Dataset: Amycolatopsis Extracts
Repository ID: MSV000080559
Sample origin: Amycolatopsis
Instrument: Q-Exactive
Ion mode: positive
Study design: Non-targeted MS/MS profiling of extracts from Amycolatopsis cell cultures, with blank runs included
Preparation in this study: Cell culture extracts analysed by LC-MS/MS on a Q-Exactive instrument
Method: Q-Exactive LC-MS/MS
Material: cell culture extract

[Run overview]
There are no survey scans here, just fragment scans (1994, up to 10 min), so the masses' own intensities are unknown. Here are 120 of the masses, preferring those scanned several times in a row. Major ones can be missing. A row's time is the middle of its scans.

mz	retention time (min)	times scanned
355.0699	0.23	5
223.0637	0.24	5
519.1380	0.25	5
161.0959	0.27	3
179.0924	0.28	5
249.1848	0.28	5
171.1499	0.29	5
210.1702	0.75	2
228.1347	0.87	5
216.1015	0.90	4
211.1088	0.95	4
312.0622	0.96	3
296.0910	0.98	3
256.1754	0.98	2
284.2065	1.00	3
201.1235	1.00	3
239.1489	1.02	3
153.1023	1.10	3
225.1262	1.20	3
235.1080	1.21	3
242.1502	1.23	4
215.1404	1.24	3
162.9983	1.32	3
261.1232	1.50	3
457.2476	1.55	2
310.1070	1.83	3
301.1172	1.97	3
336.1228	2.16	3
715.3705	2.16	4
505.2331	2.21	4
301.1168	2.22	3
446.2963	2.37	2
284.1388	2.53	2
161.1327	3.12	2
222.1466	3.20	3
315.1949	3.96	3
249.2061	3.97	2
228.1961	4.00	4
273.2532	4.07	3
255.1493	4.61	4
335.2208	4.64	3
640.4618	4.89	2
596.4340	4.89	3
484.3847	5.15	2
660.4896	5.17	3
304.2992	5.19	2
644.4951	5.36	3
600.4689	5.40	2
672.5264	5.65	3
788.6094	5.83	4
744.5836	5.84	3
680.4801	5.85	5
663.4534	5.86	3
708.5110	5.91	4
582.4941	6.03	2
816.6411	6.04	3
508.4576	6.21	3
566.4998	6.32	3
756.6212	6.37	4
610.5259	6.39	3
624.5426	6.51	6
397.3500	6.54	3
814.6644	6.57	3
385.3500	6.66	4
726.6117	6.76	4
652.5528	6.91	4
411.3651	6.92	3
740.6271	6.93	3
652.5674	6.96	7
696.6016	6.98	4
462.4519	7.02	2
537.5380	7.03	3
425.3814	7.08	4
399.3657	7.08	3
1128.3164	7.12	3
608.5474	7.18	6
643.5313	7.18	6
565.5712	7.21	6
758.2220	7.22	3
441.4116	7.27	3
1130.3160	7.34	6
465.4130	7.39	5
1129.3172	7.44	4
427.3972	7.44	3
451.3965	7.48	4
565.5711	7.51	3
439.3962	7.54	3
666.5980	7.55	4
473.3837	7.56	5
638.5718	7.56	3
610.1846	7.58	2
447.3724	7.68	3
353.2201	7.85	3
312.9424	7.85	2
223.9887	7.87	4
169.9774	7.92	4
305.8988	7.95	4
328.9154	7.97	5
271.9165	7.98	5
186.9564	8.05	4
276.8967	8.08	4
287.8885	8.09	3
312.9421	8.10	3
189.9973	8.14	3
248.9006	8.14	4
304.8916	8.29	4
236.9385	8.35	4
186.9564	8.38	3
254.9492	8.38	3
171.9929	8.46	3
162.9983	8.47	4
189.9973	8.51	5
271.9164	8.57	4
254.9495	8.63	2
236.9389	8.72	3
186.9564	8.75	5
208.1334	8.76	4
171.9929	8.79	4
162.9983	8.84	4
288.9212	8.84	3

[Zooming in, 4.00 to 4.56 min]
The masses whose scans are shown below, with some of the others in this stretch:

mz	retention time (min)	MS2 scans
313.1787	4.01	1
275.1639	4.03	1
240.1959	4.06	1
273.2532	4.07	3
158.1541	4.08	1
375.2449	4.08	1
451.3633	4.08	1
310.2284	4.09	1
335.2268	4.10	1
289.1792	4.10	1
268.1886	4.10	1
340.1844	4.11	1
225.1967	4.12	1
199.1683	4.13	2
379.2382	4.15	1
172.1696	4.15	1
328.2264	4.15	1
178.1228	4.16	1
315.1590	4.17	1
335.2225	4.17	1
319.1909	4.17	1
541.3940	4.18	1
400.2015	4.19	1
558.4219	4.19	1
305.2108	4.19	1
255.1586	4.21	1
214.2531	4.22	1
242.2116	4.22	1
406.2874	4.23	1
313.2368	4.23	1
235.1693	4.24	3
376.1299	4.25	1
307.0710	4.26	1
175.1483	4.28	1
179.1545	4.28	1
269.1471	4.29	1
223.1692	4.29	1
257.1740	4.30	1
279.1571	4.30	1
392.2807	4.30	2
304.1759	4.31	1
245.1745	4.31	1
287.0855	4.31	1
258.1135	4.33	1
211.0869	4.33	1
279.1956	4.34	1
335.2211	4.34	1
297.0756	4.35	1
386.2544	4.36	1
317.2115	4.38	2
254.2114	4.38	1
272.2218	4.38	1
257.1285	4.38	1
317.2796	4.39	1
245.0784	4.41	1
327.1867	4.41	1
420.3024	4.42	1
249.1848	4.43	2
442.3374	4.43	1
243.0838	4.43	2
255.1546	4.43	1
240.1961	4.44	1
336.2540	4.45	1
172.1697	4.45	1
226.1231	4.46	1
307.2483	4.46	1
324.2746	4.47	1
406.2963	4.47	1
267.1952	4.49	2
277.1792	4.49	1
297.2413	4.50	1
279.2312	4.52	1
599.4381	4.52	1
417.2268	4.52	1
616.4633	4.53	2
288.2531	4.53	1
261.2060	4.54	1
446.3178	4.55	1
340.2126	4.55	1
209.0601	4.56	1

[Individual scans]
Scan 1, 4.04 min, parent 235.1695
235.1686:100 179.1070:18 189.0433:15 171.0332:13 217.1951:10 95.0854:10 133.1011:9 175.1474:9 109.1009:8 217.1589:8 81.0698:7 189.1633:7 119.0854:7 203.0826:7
The ion is C15H23O2+.
Peaks: m/z 81.0698 C6H9+ | m/z 95.0854 C7H11+ | m/z 109.1009 C8H13+ | m/z 119.0854 C9H11+ | m/z 133.1011 C10H13+ | m/z 175.1474 C13H19+ loss of C2H4O2 | m/z 179.1070 C11H15O2+ loss of C4H8 | m/z 189.1633 C14H21+ loss of CH2O2 | m/z 217.1589 C15H21O+ loss of H2O | m/z 235.1686 C15H23O2+ (precursor)

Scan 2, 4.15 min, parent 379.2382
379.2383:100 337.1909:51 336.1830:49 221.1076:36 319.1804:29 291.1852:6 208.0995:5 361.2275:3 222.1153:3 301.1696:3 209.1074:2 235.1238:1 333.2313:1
Ion C24H31N2O2+, likely [M+H]+ of C24H30N2O2; structure open.
Peaks: m/z 208.0995 C14H12N2+• | m/z 209.1074 C14H13N2+ | m/z 221.1076 C15H13N2+ | m/z 291.1852 C20H23N2+ loss of C4H8O2 | m/z 301.1696 C21H21N2+ | m/z 319.1804 C21H23N2O+ loss of C3H8O | m/z 336.1830 C21H24N2O2+• | m/z 337.1909 C21H25N2O2+ loss of C3H6 | m/z 361.2275 C24H29N2O+ loss of H2O | m/z 379.2383 C24H31N2O2+ (precursor)

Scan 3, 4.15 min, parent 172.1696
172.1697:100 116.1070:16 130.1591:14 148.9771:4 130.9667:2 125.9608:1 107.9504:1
Ion C10H22NO+, likely [M+H]+ of C10H21NO; structure open. Likely class: Carboxylic acids and derivatives.
Candidates for C10H21NO [M+H]+, with the chance of each: N,N-Dibutylacetamide, CCCCN(CCCC)C(C)=O, p=17% | something else, p=83%
Peaks: m/z 116.1070 C6H14NO+ loss of C4H8 | m/z 130.1591 C8H20N+ loss of C2H2O | m/z 172.1697 C10H22NO+ (precursor)

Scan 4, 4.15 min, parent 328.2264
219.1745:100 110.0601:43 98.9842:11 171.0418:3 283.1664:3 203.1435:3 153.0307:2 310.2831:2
Best ion formula, uncertain: C21H30NO2+.
Candidates for C21H29NO2 [M+H]+, with the chance of each: Norelgestromin, C#CC1(O)CCC2C3CCC4=CC(=NO)CCC4C3CCC21CC, p=8% | 2,6-ditert-butyl-4-[(4-hydroxyanilino)methyl]phenol, CC(C)(C)c1cc(CNc2ccc(O)cc2)cc(C(C)(C)C)c1O, p=5% | something else, p=87%
Peaks: m/z 110.0601 C6H8NO+ | m/z 219.1745 C15H23O+

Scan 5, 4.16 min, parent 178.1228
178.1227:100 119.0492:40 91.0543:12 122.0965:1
The ion is C11H16NO+.
Candidates for C11H16NO [M]+, with the chance of each: trimethyl(phenacyl)azanium, C[N+](C)(C)CC(=O)c1ccccc1, p=15% | (2-formylphenyl)methyl-trimethylazanium, C[N+](C)(C)Cc1ccccc1C=O, p=5% | something else, p=80%
Peaks: m/z 91.0543 C7H7+ loss of C4H9NO | m/z 119.0492 C8H7O+ loss of C3H9N | m/z 178.1227 C11H16NO+ (precursor)

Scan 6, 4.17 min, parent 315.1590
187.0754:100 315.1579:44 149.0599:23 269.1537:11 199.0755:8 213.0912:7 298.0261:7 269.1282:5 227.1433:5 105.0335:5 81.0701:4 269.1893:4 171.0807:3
The ion is C19H23O4+. Likely class: Prenol lipids.
Peaks: m/z 81.0701 C6H9+ | m/z 105.0335 C7H5O+ | m/z 149.0599 C9H9O2+ | m/z 187.0754 C12H11O2+ | m/z 199.0755 C13H11O2+ | m/z 213.0912 C14H13O2+ | m/z 227.1433 C16H19O+ loss of C3H4O3 | m/z 269.1537 C18H21O2+ loss of CH2O2 | m/z 315.1579 C19H23O4+ (precursor)

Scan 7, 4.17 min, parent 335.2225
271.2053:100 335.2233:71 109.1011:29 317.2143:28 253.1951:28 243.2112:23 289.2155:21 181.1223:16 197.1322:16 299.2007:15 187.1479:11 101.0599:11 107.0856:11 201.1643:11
Ion C20H31O4+, likely [M+H]+ of C20H30O4; structure open.
Candidates for C20H30O4 [M+H]+, with the chance of each: C=CC1(C)CC(O)C2(CCC3C(C)(C(=O)O)CCCC3(C)C2=O)C1, p=7% | CC(C)C1(O)C=C2C(=O)CC3C(C)(C(=O)O)CCCC3(C)C2CC1, p=3% | something else, p=90%
Peaks: m/z 101.0599 C5H9O2+ | m/z 107.0856 C8H11+ | m/z 109.1011 C8H13+ | m/z 181.1223 C11H17O2+ | m/z 187.1479 C14H19+ | m/z 201.1643 C15H21+ | m/z 243.2112 C18H27+ loss of C2H4O4 | m/z 253.1951 C19H25+ | m/z 271.2053 C19H27O+ loss of CH2O2 + H2O | m/z 289.2155 C19H29O2+ loss of CH2O2 | m/z 299.2007 C20H27O2+ loss of 2 H2O | m/z 335.2233 C20H31O4+ (precursor)

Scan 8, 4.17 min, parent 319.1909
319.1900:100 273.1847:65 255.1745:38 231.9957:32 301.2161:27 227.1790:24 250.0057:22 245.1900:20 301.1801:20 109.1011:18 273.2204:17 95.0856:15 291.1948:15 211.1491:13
Ion C19H27O4+, likely [M+H]+ of C19H26O4; structure open. A better scan would help confirm this.
Peaks: m/z 95.0856 C7H11+ | m/z 109.1011 C8H13+ | m/z 211.1491 C16H19+ | m/z 227.1790 C17H23+ loss of C2H4O4 | m/z 245.1900 C17H25O+ loss of C2H2O3 | m/z 255.1745 C18H23O+ loss of CH2O2 + H2O | m/z 273.1847 C18H25O2+ loss of CH2O2 | m/z 291.1948 C18H27O3+ loss of CO | m/z 301.1801 C19H25O3+ loss of H2O | m/z 319.1900 C19H27O4+ (precursor)

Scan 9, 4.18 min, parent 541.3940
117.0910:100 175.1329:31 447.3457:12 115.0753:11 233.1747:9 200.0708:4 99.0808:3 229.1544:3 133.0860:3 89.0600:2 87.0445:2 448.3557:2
[M+H]+ of C27H56O10; best candidate, uncertain: PPG (9), CC(O)COC(C)COC(C)COC(C)COC(C)COC(C)COC(C)COC(C)COC(C)CO. Likely class: Organooxygen compounds.
Candidates for C27H56O10 [M+H]+, with the chance of each: PPG (9), CC(O)COC(C)COC(C)COC(C)COC(C)COC(C)COC(C)COC(C)COC(C)CO, p=66% | something else, p=34%
Peaks: m/z 115.0753 C6H11O2+ | m/z 117.0910 C6H13O2+ | m/z 175.1329 C9H19O3+ | m/z 233.1747 C12H25O4+

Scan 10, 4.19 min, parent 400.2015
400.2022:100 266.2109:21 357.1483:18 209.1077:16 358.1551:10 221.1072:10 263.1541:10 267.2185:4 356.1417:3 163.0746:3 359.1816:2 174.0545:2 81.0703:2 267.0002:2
Best ion formula, uncertain: C25H26N3O2+.
Peaks: m/z 81.0703 C6H9+ | m/z 163.0746 C10H11O2+ | m/z 174.0545 C10H8NO2+ | m/z 209.1077 C14H13N2+ | m/z 221.1072 C15H13N2+ | m/z 263.1541 C18H19N2+ | m/z 356.1417 C22H18N3O2+ loss of C3H8 | m/z 357.1483 C22H19N3O2+• | m/z 358.1551 C22H20N3O2+ loss of C3H6 | m/z 400.2022 C25H26N3O2+ (precursor)

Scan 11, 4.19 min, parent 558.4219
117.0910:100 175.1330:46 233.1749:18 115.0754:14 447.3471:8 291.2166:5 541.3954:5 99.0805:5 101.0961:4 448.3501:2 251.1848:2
Comes out with scan 9, and the two masses fit one molecule, C27H56O10, as [M+H]+ there and [M+NH4]+ here. [M+NH4]+ of C27H56O10; best candidate, uncertain: PPG (9), CC(O)COC(C)COC(C)COC(C)COC(C)COC(C)COC(C)COC(C)COC(C)CO. Likely class: Organooxygen compounds.
Candidates for C27H56O10 [M+NH4]+, with the chance of each: PPG (9), CC(O)COC(C)COC(C)COC(C)COC(C)COC(C)COC(C)COC(C)COC(C)CO, p=67% | something else, p=33%
Peaks: m/z 99.0805 C6H11O+ | m/z 115.0754 C6H11O2+ | m/z 117.0910 C6H13O2+ | m/z 175.1330 C9H19O3+ | m/z 233.1749 C12H25O4+ | m/z 291.2166 C15H31O5+ | m/z 541.3954 C27H57O10+ loss of NH3

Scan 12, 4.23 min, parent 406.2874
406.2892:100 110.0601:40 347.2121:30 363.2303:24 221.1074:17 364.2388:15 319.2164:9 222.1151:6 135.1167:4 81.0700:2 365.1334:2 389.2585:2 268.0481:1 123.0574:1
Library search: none. Tentative formulas, best first: C26H36N3O+, score 0.56. The first would be C26H35N3O as [M+H]+. If C26H36N3O+: assigned product ions: 364.2388 C23H30N3O+, 347.2121 C23H27N2O+, 319.2164 C22H27N2+, 221.1074 C15H13N2+, 135.1167 C10H15+, 110.0601 C6H8NO+, 81.0700 C6H9+. Neutral losses: C3H6 to 364.2388.

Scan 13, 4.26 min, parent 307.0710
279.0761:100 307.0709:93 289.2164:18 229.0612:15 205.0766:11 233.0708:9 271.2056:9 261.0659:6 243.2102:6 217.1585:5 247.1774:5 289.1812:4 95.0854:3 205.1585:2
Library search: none. Tentative formulas, best first: C17H11N2O4+, score 0.74; C9H15N4O6S+, score 0.11. The first would be C17H10N2O4 as [M+H]+. If C17H11N2O4+: peaks explained: 279.0761 C16H11N2O3+, 261.0659 C16H9N2O2+, 233.0708 C15H9N2O+, 205.0766 C14H9N2+. Neutral losses: CO to 279.0761.

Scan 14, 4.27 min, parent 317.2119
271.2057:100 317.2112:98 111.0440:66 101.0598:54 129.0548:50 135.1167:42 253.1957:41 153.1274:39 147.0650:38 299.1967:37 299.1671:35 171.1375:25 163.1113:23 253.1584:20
The ion is C20H29O3+.
Peaks: m/z 101.0598 C5H9O2+ | m/z 111.0440 C6H7O2+ | m/z 129.0548 C6H9O3+ | m/z 135.1167 C10H15+ | m/z 153.1274 C10H17O+ | m/z 163.1113 C11H15O+ | m/z 171.1375 C10H19O2+ | m/z 253.1584 C18H21O+ | m/z 253.1957 C19H25+ loss of CH2O2 + H2O | m/z 271.2057 C19H27O+ loss of CH2O2 | m/z 317.2112 C20H29O3+ (precursor)

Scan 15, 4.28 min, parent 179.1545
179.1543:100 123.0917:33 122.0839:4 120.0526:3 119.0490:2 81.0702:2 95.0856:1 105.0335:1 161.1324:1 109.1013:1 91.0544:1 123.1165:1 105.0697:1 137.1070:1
Ion C11H19N2+, likely [M+H]+ of C11H18N2; structure open. Likely class: Diazines.
Candidates for C11H18N2 [M+H]+, with the chance of each: Cc1cnc(C)c(CCC(C)C)n1, p=10% | 2,5-Dimethyl-3-(2-methylbutyl)pyrazine, CCC(C)Cc1nc(C)cnc1C, p=5% | something else, p=85%
Peaks: m/z 81.0702 C6H9+ loss of C5H10N2 | m/z 95.0856 C7H11+ loss of C4H8N2 | m/z 122.0839 C7H10N2+• | m/z 123.0917 C7H11N2+ loss of C4H8 | m/z 179.1543 C11H19N2+ (precursor)

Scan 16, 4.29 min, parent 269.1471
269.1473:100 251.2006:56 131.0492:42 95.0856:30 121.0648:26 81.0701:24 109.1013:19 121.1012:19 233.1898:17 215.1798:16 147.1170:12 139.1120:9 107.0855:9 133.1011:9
Best ion formula, uncertain: C11H22N2NaO4+. This ion alone may not settle the call.
Peaks: m/z 81.0701 C6H9+ | m/z 95.0856 C7H11+ | m/z 107.0855 C8H11+ | m/z 109.1013 C8H13+ | m/z 121.0648 C8H9O+ | m/z 121.1012 C9H13+ | m/z 131.0492 C9H7O+ | m/z 133.1011 C10H13+ | m/z 139.1120 C9H15O+ | m/z 147.1170 C11H15+ | m/z 269.1473 C11H22N2NaO4+ (precursor)

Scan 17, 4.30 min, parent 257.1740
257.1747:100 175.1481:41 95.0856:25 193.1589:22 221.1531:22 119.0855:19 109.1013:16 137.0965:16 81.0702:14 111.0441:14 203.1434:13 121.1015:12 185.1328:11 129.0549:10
Tentatively the lipid FA 14:2;O2 (C14H24O4, [M+H]+).
Peaks: m/z 81.0702 C6H9+ | m/z 95.0856 C7H11+ | m/z 109.1013 C8H13+ | m/z 111.0441 C6H7O2+ | m/z 119.0855 C9H11+ | m/z 121.1015 C9H13+ | m/z 129.0549 C6H9O3+ | m/z 137.0965 C9H13O+ | m/z 175.1481 C13H19+ | m/z 185.1328 C14H17+ | m/z 193.1589 C13H21O+ loss of CH2O2 + H2O | m/z 203.1434 C14H19O+ loss of 3 H2O | m/z 221.1531 C14H21O2+ loss of 2 H2O | m/z 257.1747 C14H25O4+ (precursor)

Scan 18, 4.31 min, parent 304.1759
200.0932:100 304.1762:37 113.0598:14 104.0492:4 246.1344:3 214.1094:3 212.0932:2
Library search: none. No confident formula.

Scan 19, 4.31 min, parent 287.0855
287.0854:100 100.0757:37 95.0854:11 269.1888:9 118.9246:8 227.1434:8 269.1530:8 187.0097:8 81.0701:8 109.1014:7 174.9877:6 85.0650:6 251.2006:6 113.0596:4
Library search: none. Tentative formulas, best first: C15H15N2O2S+, score 0.19. By mass alone: 95.0854 C7H11+, 81.0701 C6H9+.

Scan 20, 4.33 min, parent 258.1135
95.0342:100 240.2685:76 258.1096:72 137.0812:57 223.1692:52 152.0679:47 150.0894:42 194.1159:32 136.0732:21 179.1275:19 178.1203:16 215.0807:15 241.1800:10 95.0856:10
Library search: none. No confident formula. By mass alone: 95.0856 C7H11+.

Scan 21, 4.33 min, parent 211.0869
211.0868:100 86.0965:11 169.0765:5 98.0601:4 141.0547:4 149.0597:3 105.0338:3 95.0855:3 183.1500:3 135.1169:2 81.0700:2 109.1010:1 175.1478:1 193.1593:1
Best ion formula, uncertain: C13H11N2O+. The call may need more than this one scan.

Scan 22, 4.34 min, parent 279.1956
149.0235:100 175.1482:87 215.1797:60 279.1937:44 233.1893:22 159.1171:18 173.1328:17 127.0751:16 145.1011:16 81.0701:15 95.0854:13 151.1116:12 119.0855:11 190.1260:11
The ion is C17H27O3+.
Peaks: m/z 81.0701 C6H9+ | m/z 95.0854 C7H11+ | m/z 119.0855 C9H11+ | m/z 127.0751 C7H11O2+ | m/z 145.1011 C11H13+ | m/z 151.1116 C10H15O+ | m/z 159.1171 C12H15+ | m/z 173.1328 C13H17+ | m/z 175.1482 C13H19+ | m/z 215.1797 C16H23+ loss of CH2O2 + H2O | m/z 233.1893 C16H25O+ loss of CH2O2 | m/z 279.1937 C17H27O3+ (precursor)

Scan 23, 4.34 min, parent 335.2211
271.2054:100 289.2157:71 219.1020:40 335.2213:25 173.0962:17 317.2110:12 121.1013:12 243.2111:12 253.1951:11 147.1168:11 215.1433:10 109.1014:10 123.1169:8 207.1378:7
Ion C20H31O4+, likely [M+H]+ of C20H30O4; structure open.
Peaks: m/z 109.1014 C8H13+ | m/z 121.1013 C9H13+ | m/z 123.1169 C9H15+ | m/z 147.1168 C11H15+ | m/z 173.0962 C12H13O+ | m/z 207.1378 C13H19O2+ | m/z 215.1433 C15H19O+ | m/z 219.1020 C13H15O3+ | m/z 243.2111 C18H27+ loss of C2H4O4 | m/z 253.1951 C19H25+ | m/z 271.2054 C19H27O+ loss of CH2O2 + H2O | m/z 289.2157 C19H29O2+ loss of CH2O2 | m/z 317.2110 C20H29O3+ loss of H2O | m/z 335.2213 C20H31O4+ (precursor)

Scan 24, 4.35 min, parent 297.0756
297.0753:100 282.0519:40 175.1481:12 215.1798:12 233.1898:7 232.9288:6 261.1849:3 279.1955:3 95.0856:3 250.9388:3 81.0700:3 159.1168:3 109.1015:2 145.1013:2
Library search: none. No confident formula. By mass alone: 109.1015 C8H13+, 95.0856 C7H11+, 81.0700 C6H9+.

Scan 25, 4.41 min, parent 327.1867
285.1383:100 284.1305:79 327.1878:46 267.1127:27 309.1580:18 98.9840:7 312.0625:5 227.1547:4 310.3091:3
Best ion formula, uncertain: C23H23N2+. Likely class: Quinolines and derivatives.
Peaks: m/z 284.1305 C20H16N2+• | m/z 285.1383 C20H17N2+ loss of C3H6 | m/z 327.1878 C23H23N2+ (precursor)

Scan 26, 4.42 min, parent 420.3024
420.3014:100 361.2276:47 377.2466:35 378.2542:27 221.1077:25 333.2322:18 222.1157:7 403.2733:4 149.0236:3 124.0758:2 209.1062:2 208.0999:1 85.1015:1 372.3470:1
Best ion formula, uncertain: C27H38N3O+.
Peaks: m/z 124.0758 C7H10NO+ | m/z 209.1062 C14H13N2+ | m/z 221.1077 C15H13N2+ | m/z 222.1157 C15H14N2+• | m/z 333.2322 C23H29N2+ loss of C4H9NO | m/z 361.2276 C24H29N2O+ loss of C3H9N | m/z 377.2466 C24H31N3O+• | m/z 378.2542 C24H32N3O+ loss of C3H6 | m/z 403.2733 C27H35N2O+ loss of NH3 | m/z 420.3014 C27H38N3O+ (precursor)

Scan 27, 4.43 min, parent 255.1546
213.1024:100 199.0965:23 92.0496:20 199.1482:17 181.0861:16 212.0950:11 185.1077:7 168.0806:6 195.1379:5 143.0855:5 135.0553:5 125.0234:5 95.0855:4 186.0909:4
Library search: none. No confident formula.

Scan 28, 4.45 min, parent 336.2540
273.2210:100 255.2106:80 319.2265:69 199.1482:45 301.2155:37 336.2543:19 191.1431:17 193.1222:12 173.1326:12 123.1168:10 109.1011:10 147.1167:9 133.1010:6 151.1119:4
The ion is C20H34NO3+. Likely class: Prenol lipids.
Peaks: m/z 109.1011 C8H13+ | m/z 123.1168 C9H15+ | m/z 133.1010 C10H13+ | m/z 147.1167 C11H15+ | m/z 151.1119 C10H15O+ | m/z 173.1326 C13H17+ | m/z 191.1431 C13H19O+ | m/z 193.1222 C12H17O2+ | m/z 255.2106 C19H27+ | m/z 273.2210 C19H29O+ loss of CH5NO2 | m/z 301.2155 C20H29O2+ loss of H2O + NH3 | m/z 319.2265 C20H31O3+ loss of NH3 | m/z 336.2543 C20H34NO3+ (precursor)

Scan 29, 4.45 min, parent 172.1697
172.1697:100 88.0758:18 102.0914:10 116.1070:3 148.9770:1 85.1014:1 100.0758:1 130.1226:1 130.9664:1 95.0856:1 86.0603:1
Ion C10H22NO+, likely [M+H]+ of C10H21NO; structure open.
Candidates for C10H21NO [M+H]+, with the chance of each: Decanamide, CCCCCCCCCC(N)=O, p=12% | N,N-Dimethyloctanamide, CCCCCCCC(=O)N(C)C, p=7% | something else, p=81%
Peaks: m/z 85.1014 C6H13+ loss of C4H9NO | m/z 88.0758 C4H10NO+ loss of C6H12 | m/z 102.0914 C5H12NO+ loss of C5H10 | m/z 116.1070 C6H14NO+ loss of C4H8 | m/z 172.1697 C10H22NO+ (precursor)

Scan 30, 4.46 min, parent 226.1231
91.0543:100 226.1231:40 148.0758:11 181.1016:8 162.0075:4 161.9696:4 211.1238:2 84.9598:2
Ion C15H16NO+, likely [M+H]+ of C15H15NO; structure open.
Candidates for C15H15NO [M+H]+, with the chance of each: N,N-dibenzylformamide, O=CN(Cc1ccccc1)Cc1ccccc1, p=35% | N-Benzyl-2-phenylacetamide, O=C(Cc1ccccc1)NCc1ccccc1, p=12% | something else, p=53%
Peaks: m/z 91.0543 C7H7+ | m/z 148.0758 C9H10NO+ loss of C6H6 | m/z 181.1016 C14H13+ loss of CH3NO | m/z 226.1231 C15H16NO+ (precursor)

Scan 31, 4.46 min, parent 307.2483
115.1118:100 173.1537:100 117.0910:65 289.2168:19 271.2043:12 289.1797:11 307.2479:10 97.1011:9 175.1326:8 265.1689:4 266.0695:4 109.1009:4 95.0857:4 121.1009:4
Ion C16H35O5+, likely [M+H]+ of C16H34O5; structure open. Likely class: Organooxygen compounds.
Peaks: m/z 97.1011 C7H13+ | m/z 115.1118 C7H15O+ | m/z 117.0910 C6H13O2+ | m/z 173.1537 C10H21O2+ | m/z 175.1326 C9H19O3+ | m/z 307.2479 C16H35O5+ (precursor)

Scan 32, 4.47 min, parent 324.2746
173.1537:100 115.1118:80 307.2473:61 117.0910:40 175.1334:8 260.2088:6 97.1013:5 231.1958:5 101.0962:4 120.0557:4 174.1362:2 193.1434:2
Comes out with scan 31, and the two masses fit one molecule, C16H34O5, as [M+H]+ there and [M+NH4]+ here. The ion is then C16H38NO5+.
Candidates for C16H34O5 [M+NH4]+, with the chance of each: CCCCOCC(C)OCC(C)OCC(C)OCC(C)O, p=45% | 3-[3-[3-(3-butoxypropoxy)propoxy]propoxy]propan-1-ol, CCCCOCCCOCCCOCCCOCCCO, p=16% | 2-[2-[2-(2-butoxypropoxy)propoxy]propoxy]propan-1-ol, CCCCOC(C)COC(C)COC(C)COC(C)CO, p=4% | something else, p=35%
Peaks: m/z 97.1013 C7H13+ | m/z 101.0962 C6H13O+ | m/z 115.1118 C7H15O+ | m/z 117.0910 C6H13O2+ | m/z 173.1537 C10H21O2+ | m/z 175.1334 C9H19O3+ | m/z 231.1958 C13H27O3+ | m/z 307.2473 C16H35O5+ loss of NH3

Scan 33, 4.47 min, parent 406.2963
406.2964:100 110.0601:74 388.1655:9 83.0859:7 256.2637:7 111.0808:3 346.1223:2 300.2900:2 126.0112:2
Ion C24H40NO4+, likely [M+H]+ of C24H39NO4; structure open.
Peaks: m/z 83.0859 C6H11+ | m/z 110.0601 C6H8NO+ | m/z 111.0808 C7H11O+ | m/z 256.2637 C16H34NO+ | m/z 406.2964 C24H40NO4+ (precursor)

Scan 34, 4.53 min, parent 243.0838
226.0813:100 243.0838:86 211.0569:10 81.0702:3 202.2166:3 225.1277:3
Ion C15H15OS+, likely [M+H]+ of C15H14OS; structure open.
Candidates for C15H14OS [M+H]+, with the chance of each: 9,9-dimethylthioxanthene 10-oxide, CC1(C)c2ccccc2S(=O)c2ccccc21, p=10% | 2,7-dimethyl-9H-thioxanthene 10-oxide, Cc1ccc2c(c1)Cc1cc(C)ccc1S2=O, p=7% | 2-ethyl-8-methyldibenzothiophene 5-oxide, CCc1ccc2c(c1)-c1cc(C)ccc1S2=O, p=4% | 1,2-dimethyl-9H-thioxanthene 10-oxide, Cc1ccc2c(c1C)Cc1ccccc1S2=O, p=4% | something else, p=75%
Peaks: m/z 211.0569 C14H11S+ loss of CH4O | m/z 226.0813 C15H14S+• | m/z 243.0838 C15H15OS+ (precursor)

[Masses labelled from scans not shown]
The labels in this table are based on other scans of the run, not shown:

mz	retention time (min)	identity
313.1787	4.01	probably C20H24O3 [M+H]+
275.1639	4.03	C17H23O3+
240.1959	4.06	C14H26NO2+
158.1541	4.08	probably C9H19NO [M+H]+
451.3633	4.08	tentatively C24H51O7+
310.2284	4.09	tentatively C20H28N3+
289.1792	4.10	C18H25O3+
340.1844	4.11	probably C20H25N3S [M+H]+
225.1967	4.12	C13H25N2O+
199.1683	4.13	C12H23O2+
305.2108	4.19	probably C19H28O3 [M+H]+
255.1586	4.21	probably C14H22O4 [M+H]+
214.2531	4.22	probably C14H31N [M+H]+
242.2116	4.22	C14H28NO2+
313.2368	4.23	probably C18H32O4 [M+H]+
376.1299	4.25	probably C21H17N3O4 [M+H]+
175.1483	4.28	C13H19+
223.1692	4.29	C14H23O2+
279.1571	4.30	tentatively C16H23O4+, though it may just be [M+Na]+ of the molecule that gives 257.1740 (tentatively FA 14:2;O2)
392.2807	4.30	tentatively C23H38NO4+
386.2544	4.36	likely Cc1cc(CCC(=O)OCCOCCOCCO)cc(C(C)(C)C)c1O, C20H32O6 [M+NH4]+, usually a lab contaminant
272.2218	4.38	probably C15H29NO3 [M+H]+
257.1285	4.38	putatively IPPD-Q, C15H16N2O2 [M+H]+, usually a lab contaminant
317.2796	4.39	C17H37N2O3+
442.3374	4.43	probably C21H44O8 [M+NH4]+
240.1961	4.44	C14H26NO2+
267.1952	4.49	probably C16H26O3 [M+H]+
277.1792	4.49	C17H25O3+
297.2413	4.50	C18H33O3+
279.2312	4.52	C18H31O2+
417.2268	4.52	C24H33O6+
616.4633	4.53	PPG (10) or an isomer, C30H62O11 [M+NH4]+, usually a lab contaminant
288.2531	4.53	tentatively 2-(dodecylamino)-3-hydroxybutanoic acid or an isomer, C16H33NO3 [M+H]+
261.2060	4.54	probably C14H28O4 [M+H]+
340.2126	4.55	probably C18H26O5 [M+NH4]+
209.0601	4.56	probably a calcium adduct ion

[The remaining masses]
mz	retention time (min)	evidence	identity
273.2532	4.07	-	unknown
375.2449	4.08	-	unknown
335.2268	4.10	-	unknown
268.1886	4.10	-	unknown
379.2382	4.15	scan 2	probably C24H30N2O2 [M+H]+
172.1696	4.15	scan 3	probably C10H21NO [M+H]+
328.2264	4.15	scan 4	tentatively C21H30NO2+
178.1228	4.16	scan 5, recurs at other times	C11H16NO+ (perhaps background, or a peak's tail)
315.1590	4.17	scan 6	C19H23O4+
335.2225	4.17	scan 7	probably C20H30O4 [M+H]+
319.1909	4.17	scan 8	probably C19H26O4 [M+H]+
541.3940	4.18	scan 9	tentatively PPG (9), C27H56O10 [M+H]+, usually a lab contaminant
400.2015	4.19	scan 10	tentatively C25H26N3O2+
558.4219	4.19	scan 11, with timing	probably [M+NH4]+ of the molecule that gives 541.3940 (tentatively PPG (9)), usually a lab contaminant
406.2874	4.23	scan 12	unknown
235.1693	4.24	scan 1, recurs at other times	C15H23O2+ (perhaps background, or a peak's tail)
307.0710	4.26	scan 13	unknown
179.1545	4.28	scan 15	probably C11H18N2 [M+H]+
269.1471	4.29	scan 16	tentatively C11H22N2NaO4+
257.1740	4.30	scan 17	tentatively FA 14:2;O2, C14H24O4 [M+H]+
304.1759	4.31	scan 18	unknown
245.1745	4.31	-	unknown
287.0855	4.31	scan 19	unknown
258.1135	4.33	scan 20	unknown
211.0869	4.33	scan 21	tentatively C13H11N2O+
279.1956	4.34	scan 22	C17H27O3+
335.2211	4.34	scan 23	probably C20H30O4 [M+H]+
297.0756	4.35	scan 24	unknown
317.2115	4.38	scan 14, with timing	probably [M+H-H2O]+ of the molecule that gives 335.2211 (C20H30O4)
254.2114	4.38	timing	probably [M+H-H2O]+ of the molecule that gives 272.2218 (C15H29NO3)
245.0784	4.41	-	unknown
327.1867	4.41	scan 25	tentatively C23H23N2+
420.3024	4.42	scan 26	tentatively C27H38N3O+
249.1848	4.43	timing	probably [M+H-H2O]+ of the molecule that gives 267.1952 (C16H26O3)
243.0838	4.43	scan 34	probably C15H14OS [M+H]+
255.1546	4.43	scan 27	unknown
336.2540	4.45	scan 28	C20H34NO3+
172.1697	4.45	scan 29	probably C10H21NO [M+H]+
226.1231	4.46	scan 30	probably C15H15NO [M+H]+
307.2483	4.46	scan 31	probably C16H34O5 [M+H]+
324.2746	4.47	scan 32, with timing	probably [M+NH4]+ of the molecule that gives 307.2483 (C16H34O5)
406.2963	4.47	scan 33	probably C24H39NO4 [M+H]+
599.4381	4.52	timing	probably [M+H]+ of the molecule that gives 616.4633 (PPG (10) or an isomer), usually a lab contaminant
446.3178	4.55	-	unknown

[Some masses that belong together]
- At 4.18 min, 2 masses probably come from one molecule, tentatively PPG (9) (C27H56O10), usually a lab contaminant: 541.3940 [M+H]+ and 558.4219 [M+NH4]+.
- At 4.34 min, 2 masses probably come from one molecule, C20H30O4: 335.2211 [M+H]+ and 317.2115 [M+H-H2O]+.
- At 4.38 min, 2 masses probably come from one molecule, C15H29NO3: 272.2218 [M+H]+ and 254.2114 [M+H-H2O]+.
- At 4.46 min, 2 masses probably come from one molecule, C16H34O5: 307.2483 [M+H]+ and 324.2746 [M+NH4]+.
- At 4.49 min, 2 masses probably come from one molecule, C16H26O3: 267.1952 [M+H]+ and 249.1848 [M+H-H2O]+.
- At 4.53 min, 2 masses probably come from one molecule, PPG (10) or an isomer (C30H62O11), usually a lab contaminant: 616.4633 [M+NH4]+ and 599.4381 [M+H]+.